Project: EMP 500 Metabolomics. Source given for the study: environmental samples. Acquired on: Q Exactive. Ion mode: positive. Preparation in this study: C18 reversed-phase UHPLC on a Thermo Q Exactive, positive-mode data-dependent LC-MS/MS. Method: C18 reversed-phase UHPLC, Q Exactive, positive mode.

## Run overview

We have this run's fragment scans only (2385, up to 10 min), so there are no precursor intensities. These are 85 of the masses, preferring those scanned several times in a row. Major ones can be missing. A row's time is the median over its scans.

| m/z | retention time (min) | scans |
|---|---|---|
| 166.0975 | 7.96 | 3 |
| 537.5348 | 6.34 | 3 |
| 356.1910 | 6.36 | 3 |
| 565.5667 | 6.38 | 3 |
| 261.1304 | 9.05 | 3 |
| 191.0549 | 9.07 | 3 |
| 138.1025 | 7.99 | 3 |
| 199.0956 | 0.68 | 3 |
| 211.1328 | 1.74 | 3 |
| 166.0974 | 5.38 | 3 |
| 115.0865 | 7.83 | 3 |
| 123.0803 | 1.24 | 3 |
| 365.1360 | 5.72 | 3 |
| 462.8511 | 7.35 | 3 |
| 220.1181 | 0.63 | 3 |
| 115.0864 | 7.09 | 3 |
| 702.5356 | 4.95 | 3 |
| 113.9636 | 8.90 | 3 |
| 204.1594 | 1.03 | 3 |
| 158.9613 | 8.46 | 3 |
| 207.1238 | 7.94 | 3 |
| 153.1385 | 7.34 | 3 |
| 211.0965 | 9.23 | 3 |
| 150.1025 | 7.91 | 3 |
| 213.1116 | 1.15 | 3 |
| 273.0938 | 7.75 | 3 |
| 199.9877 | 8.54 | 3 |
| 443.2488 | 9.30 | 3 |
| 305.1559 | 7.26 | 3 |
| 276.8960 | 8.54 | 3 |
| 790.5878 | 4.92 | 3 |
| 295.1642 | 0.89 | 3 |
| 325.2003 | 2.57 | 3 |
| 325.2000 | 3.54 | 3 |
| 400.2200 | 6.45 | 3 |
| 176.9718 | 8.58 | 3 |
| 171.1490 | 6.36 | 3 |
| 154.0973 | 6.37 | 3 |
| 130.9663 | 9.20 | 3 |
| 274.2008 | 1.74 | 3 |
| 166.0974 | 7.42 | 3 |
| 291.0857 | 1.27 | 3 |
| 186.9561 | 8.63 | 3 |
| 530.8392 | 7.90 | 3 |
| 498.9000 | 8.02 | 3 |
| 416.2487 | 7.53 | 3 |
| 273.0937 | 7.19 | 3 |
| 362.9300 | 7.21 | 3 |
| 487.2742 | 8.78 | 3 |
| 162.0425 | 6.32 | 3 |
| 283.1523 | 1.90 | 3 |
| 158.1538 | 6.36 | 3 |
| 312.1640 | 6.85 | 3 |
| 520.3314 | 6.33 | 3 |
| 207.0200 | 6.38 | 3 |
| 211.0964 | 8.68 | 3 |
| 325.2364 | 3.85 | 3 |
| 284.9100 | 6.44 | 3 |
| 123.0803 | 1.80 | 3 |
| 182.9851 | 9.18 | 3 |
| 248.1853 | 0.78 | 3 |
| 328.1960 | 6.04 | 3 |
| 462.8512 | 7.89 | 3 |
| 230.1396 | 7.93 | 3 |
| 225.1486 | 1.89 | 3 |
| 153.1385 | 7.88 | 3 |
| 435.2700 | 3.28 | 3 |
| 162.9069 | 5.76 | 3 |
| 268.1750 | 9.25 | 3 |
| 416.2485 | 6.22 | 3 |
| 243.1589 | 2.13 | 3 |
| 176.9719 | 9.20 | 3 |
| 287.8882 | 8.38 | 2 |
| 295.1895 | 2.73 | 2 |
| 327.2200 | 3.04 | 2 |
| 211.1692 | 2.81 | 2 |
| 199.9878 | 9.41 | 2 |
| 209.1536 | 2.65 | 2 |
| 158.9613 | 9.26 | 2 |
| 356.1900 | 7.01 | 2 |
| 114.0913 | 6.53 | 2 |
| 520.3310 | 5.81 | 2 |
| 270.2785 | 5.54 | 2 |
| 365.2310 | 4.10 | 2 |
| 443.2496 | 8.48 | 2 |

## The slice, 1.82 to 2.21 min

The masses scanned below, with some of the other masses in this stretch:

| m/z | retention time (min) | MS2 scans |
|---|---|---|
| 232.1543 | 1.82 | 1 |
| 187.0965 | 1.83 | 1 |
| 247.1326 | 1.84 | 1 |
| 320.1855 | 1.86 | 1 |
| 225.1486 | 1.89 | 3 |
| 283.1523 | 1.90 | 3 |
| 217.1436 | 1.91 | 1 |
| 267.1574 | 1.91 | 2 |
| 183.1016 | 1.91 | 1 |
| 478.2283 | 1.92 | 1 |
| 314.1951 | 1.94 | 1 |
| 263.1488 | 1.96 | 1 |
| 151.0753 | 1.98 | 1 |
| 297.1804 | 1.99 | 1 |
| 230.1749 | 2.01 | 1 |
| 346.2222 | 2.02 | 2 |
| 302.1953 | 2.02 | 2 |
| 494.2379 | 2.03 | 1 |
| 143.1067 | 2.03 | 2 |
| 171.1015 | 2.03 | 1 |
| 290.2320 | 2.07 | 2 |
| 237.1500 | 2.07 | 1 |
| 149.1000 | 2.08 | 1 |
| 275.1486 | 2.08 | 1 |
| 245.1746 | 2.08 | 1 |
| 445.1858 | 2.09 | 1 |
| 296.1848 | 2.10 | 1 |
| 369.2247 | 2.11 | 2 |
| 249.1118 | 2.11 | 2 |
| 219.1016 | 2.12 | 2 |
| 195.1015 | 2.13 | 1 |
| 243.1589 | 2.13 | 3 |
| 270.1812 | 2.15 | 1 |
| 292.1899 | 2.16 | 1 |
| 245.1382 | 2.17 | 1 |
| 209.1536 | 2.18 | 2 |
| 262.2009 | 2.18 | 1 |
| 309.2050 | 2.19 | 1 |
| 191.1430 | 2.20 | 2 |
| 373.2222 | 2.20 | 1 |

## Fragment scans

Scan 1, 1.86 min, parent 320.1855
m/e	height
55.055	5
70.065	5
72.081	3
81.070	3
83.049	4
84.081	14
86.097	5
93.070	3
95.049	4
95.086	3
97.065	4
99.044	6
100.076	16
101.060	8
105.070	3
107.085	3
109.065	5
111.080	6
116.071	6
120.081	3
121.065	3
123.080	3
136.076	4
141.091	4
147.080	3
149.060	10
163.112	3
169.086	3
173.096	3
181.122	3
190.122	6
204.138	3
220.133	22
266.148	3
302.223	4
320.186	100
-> C18H26NO4+; most likely C18H25NO4 as [M+H]+. No structure assigned. Confidence 0.88.

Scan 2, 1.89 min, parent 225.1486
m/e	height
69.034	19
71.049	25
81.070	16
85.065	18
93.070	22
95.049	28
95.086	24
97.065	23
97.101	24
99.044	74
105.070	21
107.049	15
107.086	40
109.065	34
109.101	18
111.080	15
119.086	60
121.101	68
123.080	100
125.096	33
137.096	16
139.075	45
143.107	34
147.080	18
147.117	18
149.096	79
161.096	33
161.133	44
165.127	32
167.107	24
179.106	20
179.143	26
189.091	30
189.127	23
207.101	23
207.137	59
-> Ion formula C13H21O3+; adduct and structure open. Confidence 1.00.

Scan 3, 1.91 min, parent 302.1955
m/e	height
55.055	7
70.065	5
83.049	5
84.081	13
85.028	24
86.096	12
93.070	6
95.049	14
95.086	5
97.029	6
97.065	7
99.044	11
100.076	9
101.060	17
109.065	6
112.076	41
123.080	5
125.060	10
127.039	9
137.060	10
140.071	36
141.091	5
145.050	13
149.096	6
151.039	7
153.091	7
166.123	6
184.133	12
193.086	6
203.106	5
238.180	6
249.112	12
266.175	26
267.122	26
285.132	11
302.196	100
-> [M+H]+ of CAR 8:1;O, C15H27NO5 (rule-based lipid annotation).

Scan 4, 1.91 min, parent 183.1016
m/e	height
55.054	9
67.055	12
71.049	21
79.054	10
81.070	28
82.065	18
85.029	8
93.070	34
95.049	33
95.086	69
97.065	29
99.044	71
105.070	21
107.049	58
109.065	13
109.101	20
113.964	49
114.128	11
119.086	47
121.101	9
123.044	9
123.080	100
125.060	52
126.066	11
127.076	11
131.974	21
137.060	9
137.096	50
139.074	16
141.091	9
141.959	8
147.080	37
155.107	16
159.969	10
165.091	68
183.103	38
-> Ion formula C10H15O3+; adduct and structure open. Confidence 1.00.

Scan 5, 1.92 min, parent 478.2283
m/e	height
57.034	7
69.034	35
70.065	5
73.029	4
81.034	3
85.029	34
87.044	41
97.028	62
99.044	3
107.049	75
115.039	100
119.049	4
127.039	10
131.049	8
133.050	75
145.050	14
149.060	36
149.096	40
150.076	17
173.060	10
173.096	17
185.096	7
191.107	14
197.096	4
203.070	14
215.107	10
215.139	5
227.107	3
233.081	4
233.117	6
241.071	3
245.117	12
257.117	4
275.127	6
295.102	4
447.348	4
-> Ion formula C21H36NO11+; adduct and structure open. Confidence 1.00. Likely class: Fatty Acyls.

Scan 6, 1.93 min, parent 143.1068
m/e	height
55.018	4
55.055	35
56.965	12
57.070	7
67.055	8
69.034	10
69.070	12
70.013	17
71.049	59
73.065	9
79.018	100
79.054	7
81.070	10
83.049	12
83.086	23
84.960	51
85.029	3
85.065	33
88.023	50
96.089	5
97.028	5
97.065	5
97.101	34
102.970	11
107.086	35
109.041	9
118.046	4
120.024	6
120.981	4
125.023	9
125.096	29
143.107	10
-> C8H15O2+; most likely C8H14O2 as [M+H]+. No structure assigned. Confidence 0.85.

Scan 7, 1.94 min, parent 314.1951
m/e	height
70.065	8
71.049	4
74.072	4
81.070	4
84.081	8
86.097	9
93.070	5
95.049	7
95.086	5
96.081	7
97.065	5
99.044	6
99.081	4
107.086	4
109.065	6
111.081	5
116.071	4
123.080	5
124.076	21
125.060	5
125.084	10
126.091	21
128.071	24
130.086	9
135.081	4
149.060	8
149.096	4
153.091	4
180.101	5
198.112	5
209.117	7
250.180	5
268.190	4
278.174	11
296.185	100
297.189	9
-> Ion formula C16H28NO5+; adduct and structure open. Confidence 0.98.

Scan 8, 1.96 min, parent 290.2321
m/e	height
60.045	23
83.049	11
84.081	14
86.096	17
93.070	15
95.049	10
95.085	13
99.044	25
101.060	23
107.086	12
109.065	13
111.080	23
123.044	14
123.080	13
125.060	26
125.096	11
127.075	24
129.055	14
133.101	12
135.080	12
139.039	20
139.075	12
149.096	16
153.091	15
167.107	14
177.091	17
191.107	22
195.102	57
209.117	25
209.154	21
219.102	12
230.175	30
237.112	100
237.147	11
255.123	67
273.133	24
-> Best ion formula, uncertain: C15H32NO4+. A better scan would help confirm this. Confidence 0.73.

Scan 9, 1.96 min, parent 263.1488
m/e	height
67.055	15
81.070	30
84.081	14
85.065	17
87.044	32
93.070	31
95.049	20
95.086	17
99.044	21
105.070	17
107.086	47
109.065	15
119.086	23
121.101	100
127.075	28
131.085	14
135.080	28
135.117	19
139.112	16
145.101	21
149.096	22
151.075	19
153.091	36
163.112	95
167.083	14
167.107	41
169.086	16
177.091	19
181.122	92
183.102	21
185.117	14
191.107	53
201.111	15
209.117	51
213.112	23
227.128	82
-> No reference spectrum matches. No confident formula. Precursor loses 2 H2O to 227.128, 3 H2O to 209.117. Low-mass fragments fit 139.112 C9H15O+, 95.086 C7H11+, 87.044 C4H7O2+, 81.070 C6H9+, 67.055 C5H7+.

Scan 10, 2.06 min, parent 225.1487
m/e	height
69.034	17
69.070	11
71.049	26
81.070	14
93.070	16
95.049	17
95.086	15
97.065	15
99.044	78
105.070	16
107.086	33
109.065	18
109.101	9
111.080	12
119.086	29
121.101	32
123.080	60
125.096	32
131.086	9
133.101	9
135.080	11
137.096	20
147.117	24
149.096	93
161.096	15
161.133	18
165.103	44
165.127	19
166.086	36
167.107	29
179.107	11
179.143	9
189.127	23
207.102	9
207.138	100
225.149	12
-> C13H21O3+; most likely C13H20O3 as [M+H]+. No structure assigned. Confidence 0.87.

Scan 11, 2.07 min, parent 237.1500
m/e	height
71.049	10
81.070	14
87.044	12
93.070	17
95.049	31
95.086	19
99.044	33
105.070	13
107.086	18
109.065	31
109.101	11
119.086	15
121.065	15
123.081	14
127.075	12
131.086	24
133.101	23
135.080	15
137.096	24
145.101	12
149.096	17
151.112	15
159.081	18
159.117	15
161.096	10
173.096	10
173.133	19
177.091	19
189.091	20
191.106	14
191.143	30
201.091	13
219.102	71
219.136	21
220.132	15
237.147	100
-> Ion formula C14H21O3+; adduct and structure open. Confidence 0.99.

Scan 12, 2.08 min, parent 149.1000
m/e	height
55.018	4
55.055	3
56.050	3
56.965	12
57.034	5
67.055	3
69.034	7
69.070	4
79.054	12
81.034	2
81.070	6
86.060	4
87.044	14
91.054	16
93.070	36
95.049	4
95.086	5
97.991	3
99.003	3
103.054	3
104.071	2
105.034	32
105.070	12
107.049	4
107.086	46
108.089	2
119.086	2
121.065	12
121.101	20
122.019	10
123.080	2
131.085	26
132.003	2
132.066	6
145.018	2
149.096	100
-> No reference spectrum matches. No confident formula.

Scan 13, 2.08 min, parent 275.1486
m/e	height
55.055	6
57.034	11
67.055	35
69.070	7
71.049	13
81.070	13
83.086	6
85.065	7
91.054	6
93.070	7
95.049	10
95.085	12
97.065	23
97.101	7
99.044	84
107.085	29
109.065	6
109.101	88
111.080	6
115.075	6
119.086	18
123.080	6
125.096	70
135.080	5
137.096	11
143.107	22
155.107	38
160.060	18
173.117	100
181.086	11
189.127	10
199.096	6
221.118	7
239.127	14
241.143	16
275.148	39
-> C13H23O6+; most likely C13H22O6 as [M+H]+. No structure assigned. Confidence 0.76.

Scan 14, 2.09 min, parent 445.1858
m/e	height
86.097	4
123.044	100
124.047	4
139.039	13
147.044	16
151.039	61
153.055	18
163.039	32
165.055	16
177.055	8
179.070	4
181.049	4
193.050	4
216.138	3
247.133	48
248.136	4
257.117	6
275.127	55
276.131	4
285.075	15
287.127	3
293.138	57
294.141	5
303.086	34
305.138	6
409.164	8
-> C24H29O8+; most likely C24H28O8 as [M+H]+. No structure assigned. Confidence 0.71. Likely class: Flavonoids.

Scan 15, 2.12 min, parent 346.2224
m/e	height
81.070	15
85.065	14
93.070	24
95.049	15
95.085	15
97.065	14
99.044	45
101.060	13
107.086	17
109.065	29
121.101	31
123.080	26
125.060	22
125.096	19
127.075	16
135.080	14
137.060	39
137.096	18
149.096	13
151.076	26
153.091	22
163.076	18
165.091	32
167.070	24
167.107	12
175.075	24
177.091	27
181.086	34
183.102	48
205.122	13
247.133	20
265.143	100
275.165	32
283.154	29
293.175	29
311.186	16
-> C17H32NO6+; most likely C17H28O6 as [M+NH4]+. No structure assigned. Confidence 0.96.

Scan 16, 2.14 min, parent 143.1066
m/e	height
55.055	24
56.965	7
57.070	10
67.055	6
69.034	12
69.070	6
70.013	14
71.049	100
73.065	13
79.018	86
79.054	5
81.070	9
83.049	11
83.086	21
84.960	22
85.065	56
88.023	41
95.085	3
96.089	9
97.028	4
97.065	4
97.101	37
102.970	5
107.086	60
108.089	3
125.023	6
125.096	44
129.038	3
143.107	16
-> C8H15O2+; most likely C8H14O2 as [M+H]+. No structure assigned. Confidence 0.86.

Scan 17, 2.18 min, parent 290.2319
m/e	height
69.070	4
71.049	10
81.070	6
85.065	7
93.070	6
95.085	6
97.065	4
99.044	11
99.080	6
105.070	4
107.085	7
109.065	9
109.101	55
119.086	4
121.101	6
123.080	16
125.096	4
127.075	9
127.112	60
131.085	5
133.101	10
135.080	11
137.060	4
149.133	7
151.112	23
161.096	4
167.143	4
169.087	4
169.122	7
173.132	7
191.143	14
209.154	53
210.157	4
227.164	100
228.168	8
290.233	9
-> C15H32NO4+; most likely C15H28O4 as [M+NH4]+. No structure assigned. Confidence 0.84.

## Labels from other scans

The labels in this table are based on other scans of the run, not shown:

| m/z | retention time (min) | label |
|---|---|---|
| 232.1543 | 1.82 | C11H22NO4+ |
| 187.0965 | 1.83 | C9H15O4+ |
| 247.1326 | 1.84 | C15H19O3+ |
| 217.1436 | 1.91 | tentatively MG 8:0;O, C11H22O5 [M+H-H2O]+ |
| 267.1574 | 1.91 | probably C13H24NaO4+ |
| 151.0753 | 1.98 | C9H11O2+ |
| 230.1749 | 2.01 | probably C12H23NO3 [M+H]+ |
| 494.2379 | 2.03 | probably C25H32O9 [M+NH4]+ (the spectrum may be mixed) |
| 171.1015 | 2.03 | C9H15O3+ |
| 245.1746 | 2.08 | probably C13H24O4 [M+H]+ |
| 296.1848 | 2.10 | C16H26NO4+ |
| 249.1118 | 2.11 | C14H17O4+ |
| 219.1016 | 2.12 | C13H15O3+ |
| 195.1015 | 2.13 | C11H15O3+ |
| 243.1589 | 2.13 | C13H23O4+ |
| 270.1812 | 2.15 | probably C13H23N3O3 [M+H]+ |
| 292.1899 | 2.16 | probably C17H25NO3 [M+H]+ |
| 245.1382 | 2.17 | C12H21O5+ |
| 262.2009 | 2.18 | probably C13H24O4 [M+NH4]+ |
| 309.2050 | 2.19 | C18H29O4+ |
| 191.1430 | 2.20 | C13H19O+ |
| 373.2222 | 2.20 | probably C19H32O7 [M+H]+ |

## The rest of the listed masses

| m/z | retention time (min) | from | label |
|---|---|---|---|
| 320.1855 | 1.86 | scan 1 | probably C18H25NO4 [M+H]+ |
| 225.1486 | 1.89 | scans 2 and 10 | probably C13H20O3 [M+H]+ |
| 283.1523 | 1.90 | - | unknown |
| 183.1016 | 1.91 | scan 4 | C10H15O3+ |
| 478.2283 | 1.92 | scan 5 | C21H36NO11+ |
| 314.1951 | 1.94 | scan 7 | C16H28NO5+ |
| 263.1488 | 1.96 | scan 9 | unknown |
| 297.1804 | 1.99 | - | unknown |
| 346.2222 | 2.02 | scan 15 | probably C17H28O6 [M+NH4]+ |
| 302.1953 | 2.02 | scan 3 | CAR 8:1;O, C15H27NO5 [M+H]+ |
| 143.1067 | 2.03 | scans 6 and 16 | probably C8H14O2 [M+H]+ |
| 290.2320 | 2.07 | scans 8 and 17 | probably C15H28O4 [M+NH4]+ |
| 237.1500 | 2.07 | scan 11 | C14H21O3+ |
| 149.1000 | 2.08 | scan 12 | unknown |
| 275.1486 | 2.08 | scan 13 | probably C13H22O6 [M+H]+ |
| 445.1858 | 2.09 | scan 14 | probably C24H28O8 [M+H]+ |
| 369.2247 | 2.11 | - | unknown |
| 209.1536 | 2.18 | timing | probably [M+H-2H2O]+ of the molecule that gives 262.2009 (C13H24O4) |

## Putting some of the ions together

- At 2.18 min, 2 masses probably come from one molecule, C13H24O4: 262.2009 [M+NH4]+ and 209.1536 [M+H-2H2O]+.